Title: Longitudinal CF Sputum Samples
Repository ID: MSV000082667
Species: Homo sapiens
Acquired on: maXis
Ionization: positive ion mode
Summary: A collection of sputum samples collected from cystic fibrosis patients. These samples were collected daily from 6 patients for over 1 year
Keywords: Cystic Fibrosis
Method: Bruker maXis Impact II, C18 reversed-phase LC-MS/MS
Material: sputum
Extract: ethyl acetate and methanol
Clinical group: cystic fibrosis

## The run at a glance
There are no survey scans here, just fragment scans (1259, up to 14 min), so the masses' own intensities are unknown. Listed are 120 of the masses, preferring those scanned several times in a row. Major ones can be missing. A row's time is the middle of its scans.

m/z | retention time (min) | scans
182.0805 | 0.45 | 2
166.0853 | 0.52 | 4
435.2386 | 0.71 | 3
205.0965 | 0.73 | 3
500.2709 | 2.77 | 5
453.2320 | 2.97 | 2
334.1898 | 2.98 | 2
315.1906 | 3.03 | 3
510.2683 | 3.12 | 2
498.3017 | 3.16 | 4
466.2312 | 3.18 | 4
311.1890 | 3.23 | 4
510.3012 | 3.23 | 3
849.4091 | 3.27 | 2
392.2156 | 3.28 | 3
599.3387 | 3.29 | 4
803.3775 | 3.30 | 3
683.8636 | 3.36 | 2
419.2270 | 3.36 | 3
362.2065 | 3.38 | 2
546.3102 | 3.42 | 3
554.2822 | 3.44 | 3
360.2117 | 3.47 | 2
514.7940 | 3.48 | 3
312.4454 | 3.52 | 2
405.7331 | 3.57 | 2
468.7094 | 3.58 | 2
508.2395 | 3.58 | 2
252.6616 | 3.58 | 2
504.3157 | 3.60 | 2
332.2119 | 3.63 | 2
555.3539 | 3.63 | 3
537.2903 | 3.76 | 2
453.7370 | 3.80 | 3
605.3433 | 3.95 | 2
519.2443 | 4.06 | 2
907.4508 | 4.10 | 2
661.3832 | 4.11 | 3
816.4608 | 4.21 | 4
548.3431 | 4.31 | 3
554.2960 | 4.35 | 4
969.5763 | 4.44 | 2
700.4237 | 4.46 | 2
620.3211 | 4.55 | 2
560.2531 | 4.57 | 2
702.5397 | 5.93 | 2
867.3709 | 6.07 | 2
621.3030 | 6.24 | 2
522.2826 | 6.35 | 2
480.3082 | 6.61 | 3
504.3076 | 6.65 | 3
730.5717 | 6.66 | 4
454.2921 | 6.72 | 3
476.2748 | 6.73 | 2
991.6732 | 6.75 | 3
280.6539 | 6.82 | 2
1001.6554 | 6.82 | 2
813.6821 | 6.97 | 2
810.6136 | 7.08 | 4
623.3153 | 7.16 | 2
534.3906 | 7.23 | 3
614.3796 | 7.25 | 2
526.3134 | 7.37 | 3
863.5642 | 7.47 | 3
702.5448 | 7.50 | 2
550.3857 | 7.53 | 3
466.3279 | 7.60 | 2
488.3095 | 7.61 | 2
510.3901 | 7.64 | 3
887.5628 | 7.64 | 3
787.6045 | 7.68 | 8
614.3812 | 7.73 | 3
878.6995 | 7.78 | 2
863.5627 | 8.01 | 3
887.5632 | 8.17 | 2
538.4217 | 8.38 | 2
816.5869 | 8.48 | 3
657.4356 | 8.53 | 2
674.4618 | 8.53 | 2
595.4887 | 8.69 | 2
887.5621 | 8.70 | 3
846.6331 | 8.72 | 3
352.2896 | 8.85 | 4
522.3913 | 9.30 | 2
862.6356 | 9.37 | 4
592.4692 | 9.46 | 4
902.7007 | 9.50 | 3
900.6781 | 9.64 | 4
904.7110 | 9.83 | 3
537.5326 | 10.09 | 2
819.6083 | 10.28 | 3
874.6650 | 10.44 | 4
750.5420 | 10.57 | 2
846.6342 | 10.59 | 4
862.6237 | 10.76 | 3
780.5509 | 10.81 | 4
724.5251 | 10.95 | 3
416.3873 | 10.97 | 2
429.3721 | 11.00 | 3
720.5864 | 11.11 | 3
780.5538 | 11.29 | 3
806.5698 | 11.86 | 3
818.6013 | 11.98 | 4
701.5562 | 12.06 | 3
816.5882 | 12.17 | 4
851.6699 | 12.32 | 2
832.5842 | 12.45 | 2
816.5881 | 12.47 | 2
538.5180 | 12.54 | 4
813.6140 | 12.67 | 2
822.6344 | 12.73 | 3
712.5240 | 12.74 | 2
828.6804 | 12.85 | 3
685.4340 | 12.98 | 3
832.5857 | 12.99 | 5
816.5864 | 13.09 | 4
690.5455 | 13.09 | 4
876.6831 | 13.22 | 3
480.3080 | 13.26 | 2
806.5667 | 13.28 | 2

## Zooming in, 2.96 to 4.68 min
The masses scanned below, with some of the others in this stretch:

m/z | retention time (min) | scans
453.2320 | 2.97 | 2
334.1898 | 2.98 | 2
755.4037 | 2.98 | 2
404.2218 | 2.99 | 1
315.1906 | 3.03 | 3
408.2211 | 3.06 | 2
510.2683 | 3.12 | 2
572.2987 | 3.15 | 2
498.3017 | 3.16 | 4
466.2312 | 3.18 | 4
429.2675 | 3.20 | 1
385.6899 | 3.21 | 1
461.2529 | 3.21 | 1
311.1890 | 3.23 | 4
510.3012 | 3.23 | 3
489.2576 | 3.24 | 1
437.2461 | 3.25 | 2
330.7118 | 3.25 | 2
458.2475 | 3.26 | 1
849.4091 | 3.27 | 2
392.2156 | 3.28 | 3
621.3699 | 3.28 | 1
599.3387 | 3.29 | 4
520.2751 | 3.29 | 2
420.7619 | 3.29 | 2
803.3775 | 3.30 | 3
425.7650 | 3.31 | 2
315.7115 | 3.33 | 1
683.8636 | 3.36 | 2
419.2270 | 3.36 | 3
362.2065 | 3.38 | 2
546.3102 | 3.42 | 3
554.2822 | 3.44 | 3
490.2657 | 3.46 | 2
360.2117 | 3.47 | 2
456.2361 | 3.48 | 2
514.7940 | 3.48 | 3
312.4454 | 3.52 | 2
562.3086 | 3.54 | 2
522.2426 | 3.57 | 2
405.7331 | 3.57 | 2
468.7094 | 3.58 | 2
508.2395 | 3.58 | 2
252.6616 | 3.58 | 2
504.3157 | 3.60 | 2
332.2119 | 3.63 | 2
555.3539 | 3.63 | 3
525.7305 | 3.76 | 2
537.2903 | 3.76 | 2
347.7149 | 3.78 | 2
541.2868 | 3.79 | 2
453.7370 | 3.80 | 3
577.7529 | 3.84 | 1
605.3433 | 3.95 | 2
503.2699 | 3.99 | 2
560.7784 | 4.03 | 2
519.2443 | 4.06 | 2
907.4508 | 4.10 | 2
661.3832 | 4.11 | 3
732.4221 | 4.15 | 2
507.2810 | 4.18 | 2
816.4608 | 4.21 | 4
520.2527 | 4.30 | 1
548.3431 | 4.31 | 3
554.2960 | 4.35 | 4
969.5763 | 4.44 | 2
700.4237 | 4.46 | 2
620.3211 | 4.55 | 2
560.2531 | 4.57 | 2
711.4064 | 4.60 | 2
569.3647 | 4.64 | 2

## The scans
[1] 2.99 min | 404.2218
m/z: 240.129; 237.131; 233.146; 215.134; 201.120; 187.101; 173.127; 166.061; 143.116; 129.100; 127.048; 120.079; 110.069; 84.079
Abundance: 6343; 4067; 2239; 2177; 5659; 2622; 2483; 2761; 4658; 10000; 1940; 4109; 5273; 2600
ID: Formula: undetermined. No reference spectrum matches.

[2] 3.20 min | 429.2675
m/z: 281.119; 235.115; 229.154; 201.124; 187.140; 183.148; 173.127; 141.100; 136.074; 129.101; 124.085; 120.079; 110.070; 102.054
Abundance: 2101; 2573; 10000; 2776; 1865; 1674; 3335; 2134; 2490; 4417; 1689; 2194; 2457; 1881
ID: Low-mass fragments fit 102.054 C4H8NO2+. Formula: undetermined. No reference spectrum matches.

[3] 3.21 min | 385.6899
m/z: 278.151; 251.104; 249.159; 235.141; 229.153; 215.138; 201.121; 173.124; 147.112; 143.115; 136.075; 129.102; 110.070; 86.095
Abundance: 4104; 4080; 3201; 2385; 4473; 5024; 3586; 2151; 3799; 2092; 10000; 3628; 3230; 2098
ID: Low-mass fragments fit 129.102 C6H13N2O+. Formula: undetermined. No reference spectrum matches.

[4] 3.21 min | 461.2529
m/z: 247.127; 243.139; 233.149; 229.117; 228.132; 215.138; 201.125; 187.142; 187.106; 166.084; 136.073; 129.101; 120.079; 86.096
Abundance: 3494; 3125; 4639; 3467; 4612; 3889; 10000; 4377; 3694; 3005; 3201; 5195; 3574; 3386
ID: Low-mass fragments fit 86.096 C5H12N+. Often a marker: 86.096 (leucine or isoleucine immonium); isomers are possible. Formula: undetermined. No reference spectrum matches.

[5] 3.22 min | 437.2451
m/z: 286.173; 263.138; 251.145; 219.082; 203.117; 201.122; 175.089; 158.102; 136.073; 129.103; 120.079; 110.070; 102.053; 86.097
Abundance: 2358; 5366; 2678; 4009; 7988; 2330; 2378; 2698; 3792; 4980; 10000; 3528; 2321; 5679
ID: Low-mass fragments fit 120.079 C8H10N+, 110.070 C5H8N3+. Often a marker: 120.079 (phenylalanine immonium), 110.070 (histidine immonium); isomers are possible. Formula: undetermined. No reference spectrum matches.

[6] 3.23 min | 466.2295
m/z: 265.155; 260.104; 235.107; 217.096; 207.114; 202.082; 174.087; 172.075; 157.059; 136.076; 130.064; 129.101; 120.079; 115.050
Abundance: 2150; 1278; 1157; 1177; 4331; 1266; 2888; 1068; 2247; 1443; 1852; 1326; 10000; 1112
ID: C21H32N5O7+; most likely C21H31N5O7 as [M+H]+. No structure assigned. Confidence 0.88.
Ranked candidates for C21H31N5O7 [M+H]+: CC(C)C(NC(=O)C(Cc1ccccc1)NC(=O)C(CO)NC(=O)C(N)CC(N)=O)C(=O)O (in silico), p=0.15; something else, p=0.85
Peak assignments: 115.050: C4H7N2O2+; 120.079: C8H10N+; 129.101: C6H13N2O+; 130.064: C9H8N+; 157.059: C6H9N2O3+; 172.075: C11H10NO+; 202.082: C7H12N3O4+; 217.096: C12H13N2O2+; 235.107: C12H15N2O3+; 260.104: C18H14NO+; 265.155: C17H19N3+•

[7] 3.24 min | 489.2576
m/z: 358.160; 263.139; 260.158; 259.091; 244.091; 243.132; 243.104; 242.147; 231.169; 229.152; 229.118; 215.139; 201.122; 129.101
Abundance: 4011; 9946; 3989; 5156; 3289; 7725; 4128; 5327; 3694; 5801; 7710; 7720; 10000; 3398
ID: Formula: undetermined. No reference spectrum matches.

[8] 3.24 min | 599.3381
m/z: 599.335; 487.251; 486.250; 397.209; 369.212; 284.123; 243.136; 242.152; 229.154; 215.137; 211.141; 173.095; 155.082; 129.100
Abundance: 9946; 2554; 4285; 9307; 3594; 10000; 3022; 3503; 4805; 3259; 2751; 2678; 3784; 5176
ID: C27H47N6O9+; most likely C27H46N6O9 as [M+H]+. No structure assigned. Confidence 0.76.
Peak assignments: 173.095: C12H13O+; 211.141: C9H17N5O+•; 215.137: C10H19N2O3+; 229.154: C11H21N2O3+; 242.152: C16H20NO+; 243.136: C16H19O2+; 487.251: C25H35N4O6+; 599.335: C27H47N6O9+ (precursor)

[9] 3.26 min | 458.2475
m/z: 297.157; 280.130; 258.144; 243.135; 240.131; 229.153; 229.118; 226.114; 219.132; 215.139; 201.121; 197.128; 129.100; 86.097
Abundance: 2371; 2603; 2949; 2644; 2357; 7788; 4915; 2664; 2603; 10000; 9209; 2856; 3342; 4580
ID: Formula: undetermined. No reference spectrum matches.

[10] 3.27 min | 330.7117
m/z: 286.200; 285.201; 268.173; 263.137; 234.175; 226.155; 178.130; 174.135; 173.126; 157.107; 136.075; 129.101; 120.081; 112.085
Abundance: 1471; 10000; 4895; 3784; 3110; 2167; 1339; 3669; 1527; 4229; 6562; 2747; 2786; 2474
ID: Low-mass fragments fit 120.081 C8H10N+. Often a marker: 120.081 (phenylalanine immonium); isomers are possible. Formula: undetermined. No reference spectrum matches.

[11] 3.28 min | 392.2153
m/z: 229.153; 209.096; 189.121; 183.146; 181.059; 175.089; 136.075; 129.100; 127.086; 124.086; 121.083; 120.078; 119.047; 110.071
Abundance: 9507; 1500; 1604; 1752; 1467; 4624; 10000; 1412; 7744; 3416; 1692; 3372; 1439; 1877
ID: Tentative composition C20H30N3O5+. This scan alone may not settle the call. Confidence 0.73.
Ranked candidates for C20H29N3O5 [M+H]+: Tyr-Pro-Ile, CCC(C)C(NC(=O)C1CCCN1C(=O)C(N)Cc1ccc(O)cc1)C(=O)O, p=0.14; Tyr-Leu-Pro, CC(C)CC(NC(=O)C(N)Cc1ccc(O)cc1)C(=O)N1CCCC1C(=O)O, p=0.05; Tyr-Pro-Leu, CC(C)CC(NC(=O)C1CCCN1C(=O)C(N)Cc1ccc(O)cc1)C(=O)O, p=0.04; Leu-Tyr-Pro, CC(C)CC(N)C(=O)NC(Cc1ccc(O)cc1)C(=O)N1CCCC1C(=O)O, p=0.03; Tyr-Ile-Pro, CCC(C)C(NC(=O)C(N)Cc1ccc(O)cc1)C(=O)N1CCCC1C(=O)O, p=0.03; something else, p=0.71
Peak assignments: 110.071: C5H8N3+; 119.047: C6H5N3+•; 124.086: C6H10N3+; 127.086: C6H11N2O+; 136.075: C8H10NO+; 181.059: C8H9N2O3+; 229.153: C11H21N2O3+

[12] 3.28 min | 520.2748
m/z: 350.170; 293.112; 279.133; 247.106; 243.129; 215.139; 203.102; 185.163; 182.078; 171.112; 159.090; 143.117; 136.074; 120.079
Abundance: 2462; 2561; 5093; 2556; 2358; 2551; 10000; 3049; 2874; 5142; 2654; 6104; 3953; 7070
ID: Tentative composition C25H38N5O7+. Confidence 0.57.
Peak assignments: 120.079: C8H10N+; 136.074: C8H10NO+; 143.117: C7H15N2O+; 159.090: C10H11N2+; 171.112: C8H15N2O2+; 182.078: C7H10N4O2+•; 185.163: C10H21N2O+; 203.102: C8H15N2O4+; 215.139: C10H19N2O3+; 243.129: C6H19N4O6+; 247.106: C13H15N2O3+; 279.133: C14H19N2O4+; 293.112: C14H17N2O5+; 350.170: C17H24N3O5+

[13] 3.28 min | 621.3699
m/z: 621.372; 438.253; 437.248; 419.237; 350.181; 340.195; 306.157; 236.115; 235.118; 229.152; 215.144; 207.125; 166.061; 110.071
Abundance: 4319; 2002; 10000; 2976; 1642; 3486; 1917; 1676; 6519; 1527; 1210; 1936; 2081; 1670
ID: C29H49N8O7+; most likely C29H48N8O7 as [M+H]+. No structure assigned. Confidence 0.88. Likely class: Polypeptides.
Peak assignments: 110.071: C5H8N3+; 166.061: C9H10O3+•; 207.125: C12H17NO2+•; 236.115: C15H14N3+; 306.157: C19H20N3O+; 340.195: C15H26N5O4+; 350.181: C16H24N5O4+; 419.237: C20H31N6O4+; 437.248: C20H33N6O5+; 621.372: C29H49N8O7+ (precursor)

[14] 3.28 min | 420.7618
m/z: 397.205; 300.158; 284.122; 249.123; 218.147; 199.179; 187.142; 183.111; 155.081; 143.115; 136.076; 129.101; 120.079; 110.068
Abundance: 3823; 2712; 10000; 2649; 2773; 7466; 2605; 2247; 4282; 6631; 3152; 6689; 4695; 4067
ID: Low-mass fragments fit 155.081 C7H11N2O2+. Formula: undetermined. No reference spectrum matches.

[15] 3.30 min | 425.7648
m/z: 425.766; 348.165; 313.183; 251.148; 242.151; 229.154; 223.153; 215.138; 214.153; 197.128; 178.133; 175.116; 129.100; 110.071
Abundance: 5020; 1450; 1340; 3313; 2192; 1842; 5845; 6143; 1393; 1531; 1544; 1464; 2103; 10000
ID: Formula: undetermined. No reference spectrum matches.

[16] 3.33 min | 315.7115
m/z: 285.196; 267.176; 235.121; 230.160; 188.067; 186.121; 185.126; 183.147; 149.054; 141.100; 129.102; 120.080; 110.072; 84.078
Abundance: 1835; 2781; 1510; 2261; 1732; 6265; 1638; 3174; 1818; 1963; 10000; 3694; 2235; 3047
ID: Formula: undetermined. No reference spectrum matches.

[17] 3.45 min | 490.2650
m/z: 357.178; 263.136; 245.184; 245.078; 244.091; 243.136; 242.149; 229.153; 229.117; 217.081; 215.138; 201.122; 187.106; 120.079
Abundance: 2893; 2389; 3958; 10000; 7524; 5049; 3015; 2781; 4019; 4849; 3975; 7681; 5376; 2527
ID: Tentative composition C24H36N5O6+. Confidence 0.57.
Peak assignments: 187.106: C8H15N2O3+; 201.122: C9H17N2O3+; 215.138: C10H19N2O3+; 217.081: C8H13N2O5+; 229.117: C10H17N2O4+; 229.153: C11H21N2O3+; 242.149: C11H20N3O3+; 243.136: C16H19O2+; 244.091: C9H14N3O5+; 245.184: C12H25N2O3+; 263.136: C14H19N2O3+; 357.178: C20H25N2O4+

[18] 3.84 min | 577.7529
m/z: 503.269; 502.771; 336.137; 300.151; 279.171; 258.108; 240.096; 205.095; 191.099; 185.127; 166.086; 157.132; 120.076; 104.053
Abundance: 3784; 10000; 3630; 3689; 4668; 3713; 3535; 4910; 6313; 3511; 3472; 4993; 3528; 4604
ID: Low-mass fragments fit 166.086 C9H12NO2+. Formula: undetermined. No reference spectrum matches.

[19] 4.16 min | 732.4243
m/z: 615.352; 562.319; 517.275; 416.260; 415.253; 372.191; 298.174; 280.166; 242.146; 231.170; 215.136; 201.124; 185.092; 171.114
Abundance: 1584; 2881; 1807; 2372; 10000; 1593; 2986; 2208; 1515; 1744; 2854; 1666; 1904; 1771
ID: Tentative composition C36H58N7O9+. This scan alone may not settle the call. Confidence 0.68.
Peak assignments: 185.092: C8H13N2O3+; 201.124: C12H15N3+•; 231.170: C14H21N3+•; 242.146: C9H18N6O2+•; 415.253: C19H35N4O6+; 562.319: C28H44N5O7+; 615.352: C27H49N7O9+•

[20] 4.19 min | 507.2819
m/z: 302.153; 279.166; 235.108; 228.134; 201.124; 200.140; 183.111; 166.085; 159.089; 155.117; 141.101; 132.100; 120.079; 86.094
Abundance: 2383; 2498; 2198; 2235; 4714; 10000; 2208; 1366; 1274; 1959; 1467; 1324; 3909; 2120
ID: Tentative composition C25H39N4O7+. This scan alone may not settle the call. Confidence 0.72.
Peak assignments: 120.079: C8H10N+; 141.101: C7H13N2O+; 155.117: C8H15N2O+; 166.085: C9H12NO2+; 183.111: C9H15N2O2+; 201.124: C12H15N3+•; 228.134: C10H18N3O3+; 235.108: C15H13N3+•

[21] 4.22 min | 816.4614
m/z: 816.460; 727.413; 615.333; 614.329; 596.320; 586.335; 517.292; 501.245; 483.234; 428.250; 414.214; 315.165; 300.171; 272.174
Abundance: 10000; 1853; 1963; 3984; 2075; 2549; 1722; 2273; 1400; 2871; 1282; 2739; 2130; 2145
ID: Tentative composition C39H62N9O10+. Confidence 0.52.
Peak assignments: 272.174: C16H22N3O+; 501.245: C28H37O8+; 586.335: C33H48NO8+; 816.460: C39H62N9O10+ (precursor)

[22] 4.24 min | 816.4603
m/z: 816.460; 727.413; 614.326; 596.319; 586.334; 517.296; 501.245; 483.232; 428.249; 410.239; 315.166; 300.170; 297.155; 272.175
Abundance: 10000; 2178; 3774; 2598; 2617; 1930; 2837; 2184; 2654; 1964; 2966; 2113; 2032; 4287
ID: Tentative composition C39H62N9O10+. Confidence 0.52.
Peak assignments: 272.175: C16H22N3O+; 315.166: C14H19N8O+; 501.245: C28H37O8+; 816.460: C39H62N9O10+ (precursor)

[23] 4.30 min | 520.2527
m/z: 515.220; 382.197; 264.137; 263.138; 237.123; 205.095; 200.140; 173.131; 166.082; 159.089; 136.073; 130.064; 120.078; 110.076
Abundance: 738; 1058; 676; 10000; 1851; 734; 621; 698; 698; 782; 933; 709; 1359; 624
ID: Low-mass fragments fit 173.131 C13H17+, 130.064 C9H8N+. Formula: undetermined. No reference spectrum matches.

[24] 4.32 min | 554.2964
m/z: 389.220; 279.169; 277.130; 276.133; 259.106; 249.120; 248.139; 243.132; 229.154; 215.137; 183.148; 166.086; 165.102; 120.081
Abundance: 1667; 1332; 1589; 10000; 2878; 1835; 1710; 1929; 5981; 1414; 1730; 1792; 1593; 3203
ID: Tentative composition C29H40N5O6+. Confidence 0.68.
Peak assignments: 183.148: C10H19N2O+; 215.137: C10H19N2O3+; 229.154: C11H21N2O3+; 243.132: C11H19N2O4+; 248.139: C13H18N3O2+; 259.106: C14H15N2O3+; 276.133: C14H18N3O3+; 279.169: C15H23N2O3+; 389.220: C25H29N2O2+

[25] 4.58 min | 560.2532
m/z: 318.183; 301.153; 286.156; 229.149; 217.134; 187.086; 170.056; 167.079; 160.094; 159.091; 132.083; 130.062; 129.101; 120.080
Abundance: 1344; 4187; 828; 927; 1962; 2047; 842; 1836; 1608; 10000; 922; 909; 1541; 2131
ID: C27H38N5O6S+; most likely C27H37N5O6S as [M+H]+. No structure assigned. This scan alone may not settle the call. Confidence 0.71.
Peak assignments: 120.080: C8H10N+; 129.101: C6H13N2O+; 132.083: C6H14NS+; 159.091: C10H11N2+; 170.056: C6H8N3O3+; 187.086: C11H11N2O+

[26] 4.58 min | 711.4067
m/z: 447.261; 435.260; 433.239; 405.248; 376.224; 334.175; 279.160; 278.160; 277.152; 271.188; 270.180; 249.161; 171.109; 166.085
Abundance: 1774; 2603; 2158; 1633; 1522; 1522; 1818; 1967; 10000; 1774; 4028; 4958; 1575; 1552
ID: C37H55N6O8+; most likely C37H54N6O8 as [M+H]+. No structure assigned. This scan alone may not settle the call. Confidence 0.87.
Peak assignments: 166.085: C9H12NO2+; 270.180: C13H24N3O3+; 277.152: C15H21N2O3+; 278.160: C13H20N5O2+; 279.160: C19H21NO+•; 376.224: C25H30NO2+; 435.260: C27H35N2O3+; 447.261: C28H35N2O3+

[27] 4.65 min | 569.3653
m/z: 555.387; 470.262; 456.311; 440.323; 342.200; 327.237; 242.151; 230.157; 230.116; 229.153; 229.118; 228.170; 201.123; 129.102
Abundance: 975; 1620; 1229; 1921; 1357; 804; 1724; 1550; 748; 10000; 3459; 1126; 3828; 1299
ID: Tentative composition C27H49N6O7+. This scan alone may not settle the call. Confidence 0.68.
Peak assignments: 129.102: C6H13N2O+; 201.123: C9H17N2O3+; 228.170: C11H22N3O2+; 229.153: C11H21N2O3+; 230.116: C14H16NO2+; 327.237: C16H31N4O3+; 342.200: C16H28N3O5+

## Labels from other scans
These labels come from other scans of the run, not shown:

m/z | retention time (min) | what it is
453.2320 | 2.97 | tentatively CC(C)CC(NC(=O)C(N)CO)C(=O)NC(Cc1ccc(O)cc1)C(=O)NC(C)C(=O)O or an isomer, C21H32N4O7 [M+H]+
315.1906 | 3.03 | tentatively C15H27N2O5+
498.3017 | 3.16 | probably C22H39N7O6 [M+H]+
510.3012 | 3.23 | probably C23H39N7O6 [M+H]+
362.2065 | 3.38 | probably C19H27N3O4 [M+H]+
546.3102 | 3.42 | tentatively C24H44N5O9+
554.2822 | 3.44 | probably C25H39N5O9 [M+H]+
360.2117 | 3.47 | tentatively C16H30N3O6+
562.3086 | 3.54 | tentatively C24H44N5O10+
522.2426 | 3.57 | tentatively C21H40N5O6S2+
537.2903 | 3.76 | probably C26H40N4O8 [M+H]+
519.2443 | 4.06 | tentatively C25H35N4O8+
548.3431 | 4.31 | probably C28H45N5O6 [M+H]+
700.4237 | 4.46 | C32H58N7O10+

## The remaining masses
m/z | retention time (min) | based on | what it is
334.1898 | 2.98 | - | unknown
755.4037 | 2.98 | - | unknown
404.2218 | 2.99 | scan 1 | unknown
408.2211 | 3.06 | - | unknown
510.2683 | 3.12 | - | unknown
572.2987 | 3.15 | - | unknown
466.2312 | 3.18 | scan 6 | probably C21H31N5O7 [M+H]+
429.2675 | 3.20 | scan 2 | unknown
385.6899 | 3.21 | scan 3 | unknown
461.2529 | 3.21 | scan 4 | unknown
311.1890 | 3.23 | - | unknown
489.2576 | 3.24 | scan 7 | unknown
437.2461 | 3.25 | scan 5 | unknown
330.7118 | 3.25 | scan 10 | unknown
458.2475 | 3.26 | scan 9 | unknown
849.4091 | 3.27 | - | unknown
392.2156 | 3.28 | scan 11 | tentatively C20H30N3O5+
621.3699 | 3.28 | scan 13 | probably C29H48N8O7 [M+H]+
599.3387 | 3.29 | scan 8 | probably C27H46N6O9 [M+H]+
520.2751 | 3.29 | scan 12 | tentatively C25H38N5O7+
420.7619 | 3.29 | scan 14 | unknown
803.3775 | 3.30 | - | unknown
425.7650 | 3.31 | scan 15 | unknown
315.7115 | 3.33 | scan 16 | unknown
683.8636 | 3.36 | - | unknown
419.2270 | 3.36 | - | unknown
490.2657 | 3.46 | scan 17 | tentatively C24H36N5O6+
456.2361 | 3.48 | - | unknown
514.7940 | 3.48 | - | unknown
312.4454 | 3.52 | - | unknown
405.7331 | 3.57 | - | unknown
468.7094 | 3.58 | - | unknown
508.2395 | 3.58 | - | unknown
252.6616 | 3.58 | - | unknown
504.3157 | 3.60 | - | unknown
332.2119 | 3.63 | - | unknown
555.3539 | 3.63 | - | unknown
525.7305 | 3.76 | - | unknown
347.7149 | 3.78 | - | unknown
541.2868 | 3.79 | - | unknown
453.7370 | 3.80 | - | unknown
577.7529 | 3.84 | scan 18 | unknown
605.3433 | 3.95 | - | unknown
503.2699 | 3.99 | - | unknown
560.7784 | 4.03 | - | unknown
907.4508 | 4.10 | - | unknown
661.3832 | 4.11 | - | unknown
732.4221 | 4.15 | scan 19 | tentatively C36H58N7O9+
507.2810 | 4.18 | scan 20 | tentatively C25H39N4O7+
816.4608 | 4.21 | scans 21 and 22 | tentatively C39H62N9O10+
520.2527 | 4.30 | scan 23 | unknown
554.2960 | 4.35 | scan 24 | tentatively C29H40N5O6+
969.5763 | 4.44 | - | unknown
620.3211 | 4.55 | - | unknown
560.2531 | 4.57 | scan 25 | probably C27H37N5O6S [M+H]+
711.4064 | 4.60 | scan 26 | probably C37H54N6O8 [M+H]+
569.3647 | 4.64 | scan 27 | tentatively C27H49N6O7+